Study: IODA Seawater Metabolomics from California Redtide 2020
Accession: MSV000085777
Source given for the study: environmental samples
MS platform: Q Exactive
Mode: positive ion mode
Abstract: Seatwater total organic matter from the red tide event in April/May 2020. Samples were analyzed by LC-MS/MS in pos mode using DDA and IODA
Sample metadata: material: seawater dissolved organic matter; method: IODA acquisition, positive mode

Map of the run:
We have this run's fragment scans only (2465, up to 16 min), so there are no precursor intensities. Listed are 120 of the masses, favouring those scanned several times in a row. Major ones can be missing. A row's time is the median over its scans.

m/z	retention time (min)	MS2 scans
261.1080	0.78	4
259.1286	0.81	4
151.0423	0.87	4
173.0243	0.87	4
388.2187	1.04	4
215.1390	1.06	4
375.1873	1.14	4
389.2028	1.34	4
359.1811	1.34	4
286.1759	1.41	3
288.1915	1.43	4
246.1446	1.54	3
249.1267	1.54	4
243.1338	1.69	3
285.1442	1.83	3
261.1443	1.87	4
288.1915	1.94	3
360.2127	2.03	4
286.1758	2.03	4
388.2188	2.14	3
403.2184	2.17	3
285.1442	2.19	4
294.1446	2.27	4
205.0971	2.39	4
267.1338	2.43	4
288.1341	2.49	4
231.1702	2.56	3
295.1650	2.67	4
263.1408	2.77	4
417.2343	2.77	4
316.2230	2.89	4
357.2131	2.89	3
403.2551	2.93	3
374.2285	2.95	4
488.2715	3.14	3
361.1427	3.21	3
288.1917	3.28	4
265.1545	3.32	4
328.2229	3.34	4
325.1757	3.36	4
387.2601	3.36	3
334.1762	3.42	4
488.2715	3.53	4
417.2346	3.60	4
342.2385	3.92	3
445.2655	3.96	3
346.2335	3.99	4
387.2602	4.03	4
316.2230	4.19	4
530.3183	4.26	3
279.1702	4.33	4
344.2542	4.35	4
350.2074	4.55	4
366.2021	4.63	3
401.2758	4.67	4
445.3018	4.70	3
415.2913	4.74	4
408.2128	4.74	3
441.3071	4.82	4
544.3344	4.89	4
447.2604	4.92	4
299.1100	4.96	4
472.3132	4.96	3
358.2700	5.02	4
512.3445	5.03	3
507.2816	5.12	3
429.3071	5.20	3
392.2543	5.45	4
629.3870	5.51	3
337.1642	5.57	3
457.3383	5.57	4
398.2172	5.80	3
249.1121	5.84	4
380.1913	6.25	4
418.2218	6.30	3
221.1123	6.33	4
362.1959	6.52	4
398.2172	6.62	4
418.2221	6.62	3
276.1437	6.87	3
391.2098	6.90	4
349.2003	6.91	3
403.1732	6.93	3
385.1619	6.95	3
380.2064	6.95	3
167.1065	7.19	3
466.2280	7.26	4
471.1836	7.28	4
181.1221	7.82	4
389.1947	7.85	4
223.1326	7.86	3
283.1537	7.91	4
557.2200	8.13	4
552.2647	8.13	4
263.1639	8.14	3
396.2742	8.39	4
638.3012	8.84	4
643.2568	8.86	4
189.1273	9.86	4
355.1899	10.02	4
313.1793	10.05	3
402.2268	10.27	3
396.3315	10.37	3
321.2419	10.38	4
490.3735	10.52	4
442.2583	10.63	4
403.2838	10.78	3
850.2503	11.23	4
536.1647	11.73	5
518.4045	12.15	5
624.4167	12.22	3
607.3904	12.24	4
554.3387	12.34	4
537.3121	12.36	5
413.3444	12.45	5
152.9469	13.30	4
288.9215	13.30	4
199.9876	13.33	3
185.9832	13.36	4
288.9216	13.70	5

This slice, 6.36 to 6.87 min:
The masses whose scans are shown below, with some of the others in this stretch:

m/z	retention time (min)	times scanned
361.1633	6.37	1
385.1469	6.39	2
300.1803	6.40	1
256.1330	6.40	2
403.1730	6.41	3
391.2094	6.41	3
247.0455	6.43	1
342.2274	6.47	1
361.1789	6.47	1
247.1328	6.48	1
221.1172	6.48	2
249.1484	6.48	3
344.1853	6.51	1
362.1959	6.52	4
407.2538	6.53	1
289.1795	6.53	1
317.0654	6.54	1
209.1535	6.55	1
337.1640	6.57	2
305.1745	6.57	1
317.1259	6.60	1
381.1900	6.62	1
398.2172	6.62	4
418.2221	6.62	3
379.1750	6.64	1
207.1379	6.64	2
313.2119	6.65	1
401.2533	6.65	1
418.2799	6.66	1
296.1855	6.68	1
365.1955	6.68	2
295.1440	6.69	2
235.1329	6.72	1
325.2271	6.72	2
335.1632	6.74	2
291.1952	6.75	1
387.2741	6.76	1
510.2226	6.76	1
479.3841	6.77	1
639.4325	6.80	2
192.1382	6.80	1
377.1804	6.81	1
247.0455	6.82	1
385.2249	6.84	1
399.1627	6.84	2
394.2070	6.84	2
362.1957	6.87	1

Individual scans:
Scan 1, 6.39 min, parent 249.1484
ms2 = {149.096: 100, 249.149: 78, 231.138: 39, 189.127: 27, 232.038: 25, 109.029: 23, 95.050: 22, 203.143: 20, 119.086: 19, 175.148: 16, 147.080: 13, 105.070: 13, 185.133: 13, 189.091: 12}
The ion is C15H21O3+. (p = 1.00).
Assigned peaks: 95.050 = C6H7O+; 105.070 = C8H9+; 109.029 = C6H5O2+; 119.086 = C9H11+; 147.080 = C10H11O+; 149.096 = C10H13O+; 175.148 = C13H19+ (C2H2O3 lost); 185.133 = C14H17+ (CH2O2 + H2O lost); 189.091 = C12H13O2+ (C3H8O lost); 189.127 = C13H17O+ (C2H4O2 lost); 203.143 = C14H19O+ (CH2O2 lost); 231.138 = C15H19O2+ (H2O lost); 249.149 = precursor

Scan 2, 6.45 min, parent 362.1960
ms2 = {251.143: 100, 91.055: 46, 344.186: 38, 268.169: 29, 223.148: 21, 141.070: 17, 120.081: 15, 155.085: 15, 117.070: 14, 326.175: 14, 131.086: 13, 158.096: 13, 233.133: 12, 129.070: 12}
The ion is C20H28NO5+. (p = 1.00).
Assigned peaks: 91.055 = C7H7+; 117.070 = C9H9+; 120.081 = C8H10N+; 129.070 = C10H9+; 141.070 = C11H9+; 155.085 = C12H11+; 158.096 = C11H12N+; 223.148 = C17H19+; 233.133 = C18H17+; 251.143 = C18H19O+; 268.169 = C18H22NO+ (C2H6O4 lost); 326.175 = C20H24NO3+ (2 H2O lost); 344.186 = C20H26NO4+ (H2O lost)

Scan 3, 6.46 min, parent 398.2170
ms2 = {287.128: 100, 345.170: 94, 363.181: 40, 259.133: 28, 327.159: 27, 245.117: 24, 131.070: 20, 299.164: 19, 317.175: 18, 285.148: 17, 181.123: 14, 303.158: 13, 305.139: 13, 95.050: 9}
C20H32NO7+; most likely C20H28O7 as [M+NH4]+. No structure assigned. (p = 0.98).
Assigned peaks: 95.050 = C6H7O+; 131.070 = C6H11O3+; 181.123 = C11H17O2+; 285.148 = C18H21O3+; 287.128 = C17H19O4+; 299.164 = C19H23O3+; 303.158 = C18H23O4+; 305.139 = C17H21O5+; 317.175 = C19H25O4+; 327.159 = C20H23O4+; 345.170 = C20H25O5+ (2 H2O + NH3 lost); 363.181 = C20H27O6+ (H2O + NH3 lost)

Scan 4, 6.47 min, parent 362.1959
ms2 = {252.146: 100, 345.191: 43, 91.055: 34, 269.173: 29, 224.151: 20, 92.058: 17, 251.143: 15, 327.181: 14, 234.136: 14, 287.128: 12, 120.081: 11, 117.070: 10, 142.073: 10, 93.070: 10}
C20H28NO5+; most likely C20H24O5 as [M+NH4]+. No structure assigned.

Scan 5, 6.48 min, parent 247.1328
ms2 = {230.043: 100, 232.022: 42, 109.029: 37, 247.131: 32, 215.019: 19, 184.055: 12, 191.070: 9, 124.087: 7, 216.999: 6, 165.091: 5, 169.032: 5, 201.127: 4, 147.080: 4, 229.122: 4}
The ion is C15H19O3+. Some main peaks are unassigned, so the spectrum may be mixed.

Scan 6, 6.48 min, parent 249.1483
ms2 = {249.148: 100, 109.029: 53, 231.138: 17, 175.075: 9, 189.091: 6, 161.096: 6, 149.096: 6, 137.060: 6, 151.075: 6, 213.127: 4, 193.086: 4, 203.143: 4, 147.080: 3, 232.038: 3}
C15H21O3+; most likely C15H20O3 as [M+H]+. No structure assigned. (p = 0.83).
Assigned peaks: 109.029 = C6H5O2+; 137.060 = C8H9O2+; 147.080 = C10H11O+; 149.096 = C10H13O+; 151.075 = C9H11O2+ (C6H10O lost); 161.096 = C11H13O+ (C4H8O2 lost); 175.075 = C11H11O2+ (C4H10O lost); 189.091 = C12H13O2+ (C3H8O lost); 193.086 = C11H13O3+ (C4H8 lost); 203.143 = C14H19O+ (CH2O2 lost); 213.127 = C15H17O+ (2 H2O lost); 231.138 = C15H19O2+ (H2O lost); 249.148 = precursor

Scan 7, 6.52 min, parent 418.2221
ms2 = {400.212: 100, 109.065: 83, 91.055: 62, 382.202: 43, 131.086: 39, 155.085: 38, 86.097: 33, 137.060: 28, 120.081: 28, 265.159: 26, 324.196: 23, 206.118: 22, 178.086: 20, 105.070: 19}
The ion is C23H32NO6+. (p = 0.99).
Assigned peaks: 86.097 = C5H12N+; 91.055 = C7H7+; 105.070 = C8H9+; 109.065 = C7H9O+; 120.081 = C8H10N+; 137.060 = C8H9O2+; 155.085 = C12H11+; 178.086 = C10H12NO2+; 206.118 = C12H16NO2+; 265.159 = C19H21O+; 324.196 = C21H26NO2+ (C2H6O4 lost); 382.202 = C23H28NO4+ (2 H2O lost); 400.212 = C23H30NO5+ (H2O lost)

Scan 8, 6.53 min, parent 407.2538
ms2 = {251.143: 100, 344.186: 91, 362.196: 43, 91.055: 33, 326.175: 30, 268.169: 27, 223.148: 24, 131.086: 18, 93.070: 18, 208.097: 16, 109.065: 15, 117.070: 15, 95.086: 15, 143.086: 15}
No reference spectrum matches. Tentative formulas, best first: C22H35N2O5+ 0.48. Neutral losses: C2H7N to 362.196. Fragments with one fitting formula: 143.086 C11H11+, 117.070 C9H9+, 109.065 C7H9O+, 95.086 C7H11+, 93.070 C7H9+, 91.055 C7H7+. Possible markers: 91.055 (benzyl or tropylium).

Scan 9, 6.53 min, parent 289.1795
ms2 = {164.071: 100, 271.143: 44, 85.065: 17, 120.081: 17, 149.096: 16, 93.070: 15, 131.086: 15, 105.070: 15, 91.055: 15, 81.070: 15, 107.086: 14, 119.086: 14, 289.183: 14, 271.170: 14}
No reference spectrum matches. No confident formula. Neutral losses: H2O to 271.170. Fragments with one fitting formula: 149.096 C10H13O+, 119.086 C9H11+, 107.086 C8H11+, 105.070 C8H9+, 93.070 C7H9+, 91.055 C7H7+, 85.065 C5H9O+, 81.070 C6H9+.

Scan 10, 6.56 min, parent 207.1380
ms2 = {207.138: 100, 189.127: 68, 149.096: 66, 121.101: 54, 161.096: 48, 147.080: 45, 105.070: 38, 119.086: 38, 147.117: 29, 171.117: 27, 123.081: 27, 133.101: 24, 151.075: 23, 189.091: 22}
The ion is C13H19O2+. (p = 1.00).
Assigned peaks: 105.070 = C8H9+; 119.086 = C9H11+ (C4H8O2 lost); 123.081 = C8H11O+ (C5H8O lost); 147.080 = C10H11O+ (C3H8O lost); 147.117 = C11H15+ (C2H4O2 lost); 149.096 = C10H13O+ (C3H6O lost); 151.075 = C9H11O2+ (C4H8 lost); 161.096 = C11H13O+ (C2H6O lost); 171.117 = C13H15+ (2 H2O lost); 189.127 = C13H17O+ (H2O lost); 207.138 = precursor

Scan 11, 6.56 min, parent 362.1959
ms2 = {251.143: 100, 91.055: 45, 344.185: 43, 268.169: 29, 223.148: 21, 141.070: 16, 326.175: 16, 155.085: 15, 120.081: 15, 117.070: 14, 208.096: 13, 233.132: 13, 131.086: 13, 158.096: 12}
The ion is C20H28NO5+. (p = 1.00).
Assigned peaks: 91.055 = C7H7+; 117.070 = C9H9+; 120.081 = C8H10N+; 141.070 = C11H9+; 155.085 = C12H11+; 158.096 = C11H12N+; 208.096 = C11H14NO3+; 223.148 = C17H19+; 233.132 = C18H17+; 251.143 = C18H19O+; 268.169 = C18H22NO+ (C2H6O4 lost); 326.175 = C20H24NO3+ (2 H2O lost); 344.185 = C20H26NO4+ (H2O lost)

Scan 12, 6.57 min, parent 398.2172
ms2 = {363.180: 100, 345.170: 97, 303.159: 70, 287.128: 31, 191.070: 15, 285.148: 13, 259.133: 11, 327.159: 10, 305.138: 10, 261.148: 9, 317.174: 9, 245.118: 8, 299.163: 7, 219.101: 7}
C20H32NO7+; most likely C20H28O7 as [M+NH4]+. No structure assigned. (p = 0.96).
Assigned peaks: 191.070 = C11H11O3+; 219.101 = C13H15O3+; 261.148 = C16H21O3+; 285.148 = C18H21O3+; 287.128 = C17H19O4+; 299.163 = C19H23O3+; 303.159 = C18H23O4+; 305.138 = C17H21O5+; 317.174 = C19H25O4+; 327.159 = C20H23O4+; 345.170 = C20H25O5+ (2 H2O + NH3 lost); 363.180 = C20H27O6+ (H2O + NH3 lost)

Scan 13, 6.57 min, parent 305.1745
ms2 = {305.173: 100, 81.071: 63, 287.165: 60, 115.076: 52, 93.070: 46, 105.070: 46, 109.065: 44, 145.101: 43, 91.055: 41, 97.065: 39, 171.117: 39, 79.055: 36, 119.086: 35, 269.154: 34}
The ion is C18H25O4+. (p = 1.00).
Assigned peaks: 79.055 = C6H7+; 81.071 = C6H9+; 91.055 = C7H7+; 93.070 = C7H9+; 97.065 = C6H9O+; 105.070 = C8H9+; 109.065 = C7H9O+; 115.076 = C6H11O2+; 119.086 = C9H11+; 171.117 = C13H15+; 269.154 = C18H21O2+ (2 H2O lost); 287.165 = C18H23O3+ (H2O lost); 305.173 = precursor

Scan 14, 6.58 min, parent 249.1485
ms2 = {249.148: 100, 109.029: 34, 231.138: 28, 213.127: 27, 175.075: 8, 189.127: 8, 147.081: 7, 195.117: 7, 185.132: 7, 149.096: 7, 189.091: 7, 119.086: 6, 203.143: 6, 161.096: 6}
C15H21O3+; most likely C15H20O3 as [M+H]+. No structure assigned. (p = 0.83).
Assigned peaks: 109.029 = C6H5O2+; 119.086 = C9H11+; 147.081 = C10H11O+; 149.096 = C10H13O+; 161.096 = C11H13O+ (C4H8O2 lost); 175.075 = C11H11O2+ (C4H10O lost); 185.132 = C14H17+ (CH2O2 + H2O lost); 189.091 = C12H13O2+ (C3H8O lost); 189.127 = C13H17O+ (C2H4O2 lost); 195.117 = C15H15+ (3 H2O lost); 203.143 = C14H19O+ (CH2O2 lost); 213.127 = C15H17O+ (2 H2O lost); 231.138 = C15H19O2+ (H2O lost); 249.148 = precursor

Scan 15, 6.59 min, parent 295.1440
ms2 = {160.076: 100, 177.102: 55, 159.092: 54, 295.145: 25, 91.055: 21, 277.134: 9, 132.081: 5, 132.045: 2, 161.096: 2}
C18H19N2O2+; most likely C18H18N2O2 as [M+H]+. No structure assigned. (p = 0.98).
Candidates for C18H18N2O2 [M+H]+, with the chance of each: O=C(Cc1ccccc1)NCCc1c[nH]c2ccc(O)cc12 (in silico) (0.06); N-[2-(2-oxo-1,3-dihydroindol-3-yl)ethyl]-2-phenylacetamide, O=C(Cc1ccccc1)NCCC1C(=O)Nc2ccccc21 (0.04); not listed (0.90)
Assigned peaks: 91.055 = C7H7+; 132.081 = C9H10N+; 159.092 = C10H11N2+; 160.076 = C10H10NO+; 177.102 = C10H13N2O+; 277.134 = C18H17N2O+ (H2O lost); 295.145 = precursor

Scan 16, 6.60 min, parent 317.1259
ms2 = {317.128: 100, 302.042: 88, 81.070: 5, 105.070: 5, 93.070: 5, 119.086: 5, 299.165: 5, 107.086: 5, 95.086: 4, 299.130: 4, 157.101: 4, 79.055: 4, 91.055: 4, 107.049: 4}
Ion formula probably C18H18N2NaO2+. Another ion of the same compound would help confirm this.

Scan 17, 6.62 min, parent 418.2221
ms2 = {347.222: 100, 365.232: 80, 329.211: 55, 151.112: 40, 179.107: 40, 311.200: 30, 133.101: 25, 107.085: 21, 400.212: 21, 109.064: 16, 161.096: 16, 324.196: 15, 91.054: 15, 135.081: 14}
The ion is C23H32NO6+. (p = 0.98).
Assigned peaks: 91.054 = C7H7+; 135.081 = C9H11O+; 151.112 = C10H15O+; 161.096 = C11H13O+; 179.107 = C11H15O2+; 311.200 = C21H27O2+; 324.196 = C21H26NO2+ (C2H6O4 lost); 329.211 = C21H29O3+ (C2H3NO3 lost); 347.222 = C21H31O4+ (C2HNO2 lost); 400.212 = C23H30NO5+ (H2O lost)

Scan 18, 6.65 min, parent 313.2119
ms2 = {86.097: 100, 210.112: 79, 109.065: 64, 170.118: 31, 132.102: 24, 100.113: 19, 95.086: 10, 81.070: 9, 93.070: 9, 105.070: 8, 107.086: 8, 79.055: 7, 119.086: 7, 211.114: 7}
Ion formula probably C16H29N2O4+. (p = 0.65).
Assigned peaks: 79.055 = C6H7+; 81.070 = C6H9+; 86.097 = C5H12N+; 93.070 = C7H9+; 95.086 = C7H11+; 100.113 = C6H14N+; 105.070 = C8H9+; 107.086 = C8H11+; 109.065 = C7H9O+; 119.086 = C9H11+; 132.102 = C6H14NO2+; 170.118 = C9H16NO2+; 210.112 = C11H16NO3+

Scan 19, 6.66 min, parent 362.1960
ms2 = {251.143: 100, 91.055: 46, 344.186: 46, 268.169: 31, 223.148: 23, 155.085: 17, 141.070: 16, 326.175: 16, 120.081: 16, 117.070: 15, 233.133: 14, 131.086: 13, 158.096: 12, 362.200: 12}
The ion is C20H28NO5+. (p = 1.00).
Assigned peaks: 91.055 = C7H7+; 117.070 = C9H9+; 120.081 = C8H10N+; 141.070 = C11H9+; 155.085 = C12H11+; 158.096 = C11H12N+; 223.148 = C17H19+; 233.133 = C18H17+; 251.143 = C18H19O+; 268.169 = C18H22NO+ (C2H6O4 lost); 326.175 = C20H24NO3+ (2 H2O lost); 344.186 = C20H26NO4+ (H2O lost); 362.200 = precursor

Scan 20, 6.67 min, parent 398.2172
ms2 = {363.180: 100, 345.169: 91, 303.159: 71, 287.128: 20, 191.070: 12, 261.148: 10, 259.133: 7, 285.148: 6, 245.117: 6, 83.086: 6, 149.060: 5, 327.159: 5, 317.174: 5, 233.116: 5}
C20H32NO7+; most likely C20H28O7 as [M+NH4]+. No structure assigned. (p = 0.98).
Assigned peaks: 83.086 = C6H11+; 149.060 = C9H9O2+; 191.070 = C11H11O3+; 233.116 = C14H17O3+; 261.148 = C16H21O3+; 285.148 = C18H21O3+; 287.128 = C17H19O4+; 303.159 = C18H23O4+; 317.174 = C19H25O4+; 327.159 = C20H23O4+; 345.169 = C20H25O5+ (2 H2O + NH3 lost); 363.180 = C20H27O6+ (H2O + NH3 lost)

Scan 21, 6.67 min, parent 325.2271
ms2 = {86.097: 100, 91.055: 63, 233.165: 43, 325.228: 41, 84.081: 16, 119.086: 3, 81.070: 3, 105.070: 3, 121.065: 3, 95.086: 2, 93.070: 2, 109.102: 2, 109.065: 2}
Putatively Denatonium (C21H29N2O, [M]+): CC[N+](CC)(CC(=O)Nc1c(C)cccc1C)Cc1ccccc1. (Organic acids and derivatives > Carboxylic acids and derivatives).
Assigned peaks: 84.081 = C5H10N+; 86.097 = C5H12N+; 91.055 = C7H7+ benzyl/tropylium; 233.165 = C14H21N2O+ (C7H8 lost); 325.228 = precursor

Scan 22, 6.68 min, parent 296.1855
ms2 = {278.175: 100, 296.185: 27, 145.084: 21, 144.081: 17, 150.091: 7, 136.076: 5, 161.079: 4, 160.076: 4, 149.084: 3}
C16H26NO4+; most likely C16H25NO4 as [M+H]+. No structure assigned. (p = 0.83).
Assigned peaks: 136.076 = C8H10NO+; 144.081 = C10H10N+; 150.091 = C9H12NO+; 278.175 = C16H24NO3+ (H2O lost); 296.185 = precursor

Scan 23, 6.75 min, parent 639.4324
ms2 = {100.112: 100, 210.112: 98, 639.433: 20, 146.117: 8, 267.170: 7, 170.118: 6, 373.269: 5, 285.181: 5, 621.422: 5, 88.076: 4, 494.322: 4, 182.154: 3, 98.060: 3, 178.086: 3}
C33H59N4O8+; most likely C33H58N4O8 as [M+H]+. No structure assigned. (p = 0.84). Likely class: Peptidomimetics.
Candidates for C33H58N4O8 [M+H]+, with the chance of each: Sporidesmolide-I, CC(C)CC1N=C(O)C(C(C)C)N=C(O)C(C(C)C)OC(=O)C(CC(C)C)N(C)C(=O)C(C(C)C)N=C(O)C(C(C)C)OC1=O (0.09); CC(C)CC1NC(=O)C(C(C)C)NC(=O)CC(C)COC(=O)C(CC(C)C)N(C)C(=O)C(C(C)C)NC(=O)C(C(C)C)OC1=O (0.07); not listed (0.84)
Assigned peaks: 88.076 = C4H10NO+; 100.112 = C6H14N+; 146.117 = C7H16NO2+; 170.118 = C9H16NO2+; 210.112 = C11H16NO3+; 267.170 = C14H23N2O3+; 285.181 = C14H25N2O4+; 373.269 = C19H37N2O5+; 621.422 = C33H57N4O7+ (H2O lost); 639.433 = precursor

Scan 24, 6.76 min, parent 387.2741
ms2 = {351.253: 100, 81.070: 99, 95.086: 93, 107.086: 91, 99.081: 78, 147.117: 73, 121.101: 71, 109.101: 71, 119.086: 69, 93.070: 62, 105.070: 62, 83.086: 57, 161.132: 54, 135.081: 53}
C21H39O6+; most likely C21H38O6 as [M+H]+. No structure assigned. (p = 0.82).
Assigned peaks: 81.070 = C6H9+; 83.086 = C6H11+; 93.070 = C7H9+; 95.086 = C7H11+; 99.081 = C6H11O+; 105.070 = C8H9+; 107.086 = C8H11+; 109.101 = C8H13+; 119.086 = C9H11+; 135.081 = C9H11O+; 147.117 = C11H15+; 161.132 = C12H17+; 351.253 = C21H35O4+ (2 H2O lost)

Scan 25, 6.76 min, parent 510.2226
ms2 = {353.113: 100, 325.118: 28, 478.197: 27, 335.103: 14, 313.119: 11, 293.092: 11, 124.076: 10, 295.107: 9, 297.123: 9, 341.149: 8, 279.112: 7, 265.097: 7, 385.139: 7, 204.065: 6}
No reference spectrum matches. Tentative formulas, best first: C27H32N3O7+ 0.29; C23H38NNaO8P+ 0.08. Neutral losses: CH4O to 478.197. Fragments with one fitting formula: 124.076 C7H10NO+.

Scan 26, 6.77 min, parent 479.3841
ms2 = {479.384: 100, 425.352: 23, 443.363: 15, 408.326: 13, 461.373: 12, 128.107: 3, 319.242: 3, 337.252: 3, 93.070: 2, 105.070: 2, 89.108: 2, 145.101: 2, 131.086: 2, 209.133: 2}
C28H50N2O4, [M+H]+: Putrescine-CA or an isomer (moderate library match). CC(CCC(=O)NCCCCN)C1CCC2C3C(O)CC4CC(O)CCC4(C)C3CC(O)C12C.
Assigned peaks: 89.108 = C4H13N2+; 105.070 = C8H9+; 128.107 = C7H14NO+; 209.133 = C16H17+; 408.326 = C28H42NO+; 425.352 = C28H45N2O+ (3 H2O lost); 443.363 = C28H47N2O2+ (2 H2O lost); 461.373 = C28H49N2O3+ (H2O lost); 479.384 = precursor

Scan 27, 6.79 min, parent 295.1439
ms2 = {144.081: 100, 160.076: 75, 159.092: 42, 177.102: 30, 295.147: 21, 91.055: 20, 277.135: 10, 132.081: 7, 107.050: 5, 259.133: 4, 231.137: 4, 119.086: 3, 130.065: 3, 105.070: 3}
C18H19N2O2+; most likely C18H18N2O2 as [M+H]+. No structure assigned. (p = 0.98).
Assigned peaks: 91.055 = C7H7+; 107.050 = C7H7O+; 132.081 = C9H10N+; 144.081 = C10H10N+; 159.092 = C10H11N2+; 160.076 = C10H10NO+; 177.102 = C10H13N2O+; 295.147 = precursor

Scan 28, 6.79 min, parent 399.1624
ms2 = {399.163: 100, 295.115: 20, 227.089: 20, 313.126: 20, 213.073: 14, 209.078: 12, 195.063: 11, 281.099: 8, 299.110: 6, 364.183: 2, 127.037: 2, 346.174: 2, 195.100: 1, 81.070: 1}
C17H28NaO9+; most likely C17H28O9 as [M+Na]+. No structure assigned. (p = 0.99).
Candidates for C17H28O9 [M+Na]+, with the chance of each: COC(=O)CC(C)OC(=O)CC(C)OC(=O)CC(C)OC(=O)CC(C)O (in silico) (0.10); not listed (0.90)
Assigned peaks: 81.070 = C6H9+; 127.037 = C4H8NaO3+; 195.063 = C8H12NaO4+; 195.100 = C9H16NaO3+; 209.078 = C9H14NaO4+; 213.073 = C8H14NaO5+; 227.089 = C9H16NaO5+; 281.099 = C12H18NaO6+; 295.115 = C13H20NaO6+; 299.110 = C12H20NaO7+; 313.126 = C13H22NaO7+ (C4H6O2 lost); 399.163 = precursor

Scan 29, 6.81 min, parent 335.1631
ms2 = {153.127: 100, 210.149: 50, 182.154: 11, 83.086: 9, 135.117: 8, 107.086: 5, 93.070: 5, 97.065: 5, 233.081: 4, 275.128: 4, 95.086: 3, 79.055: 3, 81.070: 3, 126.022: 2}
Likely CCCCCCCC=CC(=O)NCC(=O)NCCS(=O)(=O)O (C14H26N2O5S, [M+H]+). (p = 0.71).
Candidates for C14H26N2O5S [M+H]+, with the chance of each: CCCCCCCC=CC(=O)NCC(=O)NCCS(=O)(=O)O (0.71); not listed (0.29)
Assigned peaks: 83.086 = C6H11+; 93.070 = C7H9+; 97.065 = C6H9O+; 107.086 = C8H11+; 135.117 = C10H15+; 153.127 = C10H17O+ (*C(=O)C=CCCCCCCC); 182.154 = C11H20NO+ (*CNC(=O)C=CCCCCCCC); 210.149 = C12H20NO2+ (*C(=O)CNC(=O)C=CCCCCCCC)

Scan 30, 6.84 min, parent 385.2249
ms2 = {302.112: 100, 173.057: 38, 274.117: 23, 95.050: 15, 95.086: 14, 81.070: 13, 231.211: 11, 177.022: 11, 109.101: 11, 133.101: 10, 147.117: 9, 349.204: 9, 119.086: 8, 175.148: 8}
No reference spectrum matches. No confident formula. Fragments with one fitting formula: 147.117 C11H15+, 119.086 C9H11+, 109.101 C8H13+, 95.086 C7H11+, 95.050 C6H7O+, 81.070 C6H9+.

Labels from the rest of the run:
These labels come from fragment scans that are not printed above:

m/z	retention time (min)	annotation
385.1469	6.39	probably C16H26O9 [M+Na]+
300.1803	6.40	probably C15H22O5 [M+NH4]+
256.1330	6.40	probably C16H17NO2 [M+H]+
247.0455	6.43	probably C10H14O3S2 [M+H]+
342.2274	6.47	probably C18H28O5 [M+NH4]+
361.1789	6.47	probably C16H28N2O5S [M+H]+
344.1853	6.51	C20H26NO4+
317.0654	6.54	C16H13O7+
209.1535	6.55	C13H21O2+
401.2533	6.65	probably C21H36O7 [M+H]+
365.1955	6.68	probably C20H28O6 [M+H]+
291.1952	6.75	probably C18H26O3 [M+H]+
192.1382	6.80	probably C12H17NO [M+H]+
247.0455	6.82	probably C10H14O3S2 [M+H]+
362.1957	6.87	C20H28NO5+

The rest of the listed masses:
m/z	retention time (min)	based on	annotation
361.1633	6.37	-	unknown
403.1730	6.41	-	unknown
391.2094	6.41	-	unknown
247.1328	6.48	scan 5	probably C15H19O3+ (the spectrum may be mixed)
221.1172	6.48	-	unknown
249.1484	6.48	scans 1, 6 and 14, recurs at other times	probably C15H20O3 [M+H]+ (perhaps background, or a peak's tail)
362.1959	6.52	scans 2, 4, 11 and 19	probably C20H24O5 [M+NH4]+
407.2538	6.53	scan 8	unknown
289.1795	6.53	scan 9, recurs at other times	unknown (perhaps background, or a peak's tail)
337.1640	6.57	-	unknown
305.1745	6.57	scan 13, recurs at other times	C18H25O4+ (perhaps background, or a peak's tail)
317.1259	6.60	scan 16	tentatively C18H18N2NaO2+
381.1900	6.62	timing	probably [M+H]+ of the molecule that gives 398.2172 (C20H28O7)
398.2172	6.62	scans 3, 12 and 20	probably C20H28O7 [M+NH4]+
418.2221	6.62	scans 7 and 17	C23H32NO6+
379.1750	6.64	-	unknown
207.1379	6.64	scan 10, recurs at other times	C13H19O2+ (perhaps background, or a peak's tail)
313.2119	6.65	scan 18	tentatively C16H29N2O4+
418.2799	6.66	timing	probably [M+NH4]+ of the molecule that gives 401.2533 (C21H36O7)
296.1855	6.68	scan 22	probably C16H25NO4 [M+H]+
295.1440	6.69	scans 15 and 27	probably C18H18N2O2 [M+H]+
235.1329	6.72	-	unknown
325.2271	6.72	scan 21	putatively Denatonium, C21H29N2O [M]+, usually a lab contaminant
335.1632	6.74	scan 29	likely CCCCCCCC=CC(=O)NCC(=O)NCCS(=O)(=O)O, C14H26N2O5S [M+H]+
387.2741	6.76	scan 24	probably C21H38O6 [M+H]+
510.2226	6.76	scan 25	unknown
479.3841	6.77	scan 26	tentatively Putrescine-CA or an isomer, C28H50N2O4 [M+H]+
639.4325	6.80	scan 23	probably C33H58N4O8 [M+H]+
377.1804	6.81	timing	probably [M+H]+ of the molecule that gives 399.1627 (C17H28O9)
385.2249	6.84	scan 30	unknown
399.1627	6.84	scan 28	probably C17H28O9 [M+Na]+
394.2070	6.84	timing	probably [M+NH4]+ of the molecule that gives 399.1627 (C17H28O9)

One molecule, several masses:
- At 6.62 min, 2 masses probably come from one molecule, C20H28O7: 398.2172 [M+NH4]+ and 381.1900 [M+H]+.
- At 6.65 min, 2 masses probably come from one molecule, C21H36O7: 401.2533 [M+H]+ and 418.2799 [M+NH4]+.
- At 6.84 min, 3 masses probably come from one molecule, C17H28O9: 399.1627 [M+Na]+, 377.1804 [M+H]+ and 394.2070 [M+NH4]+.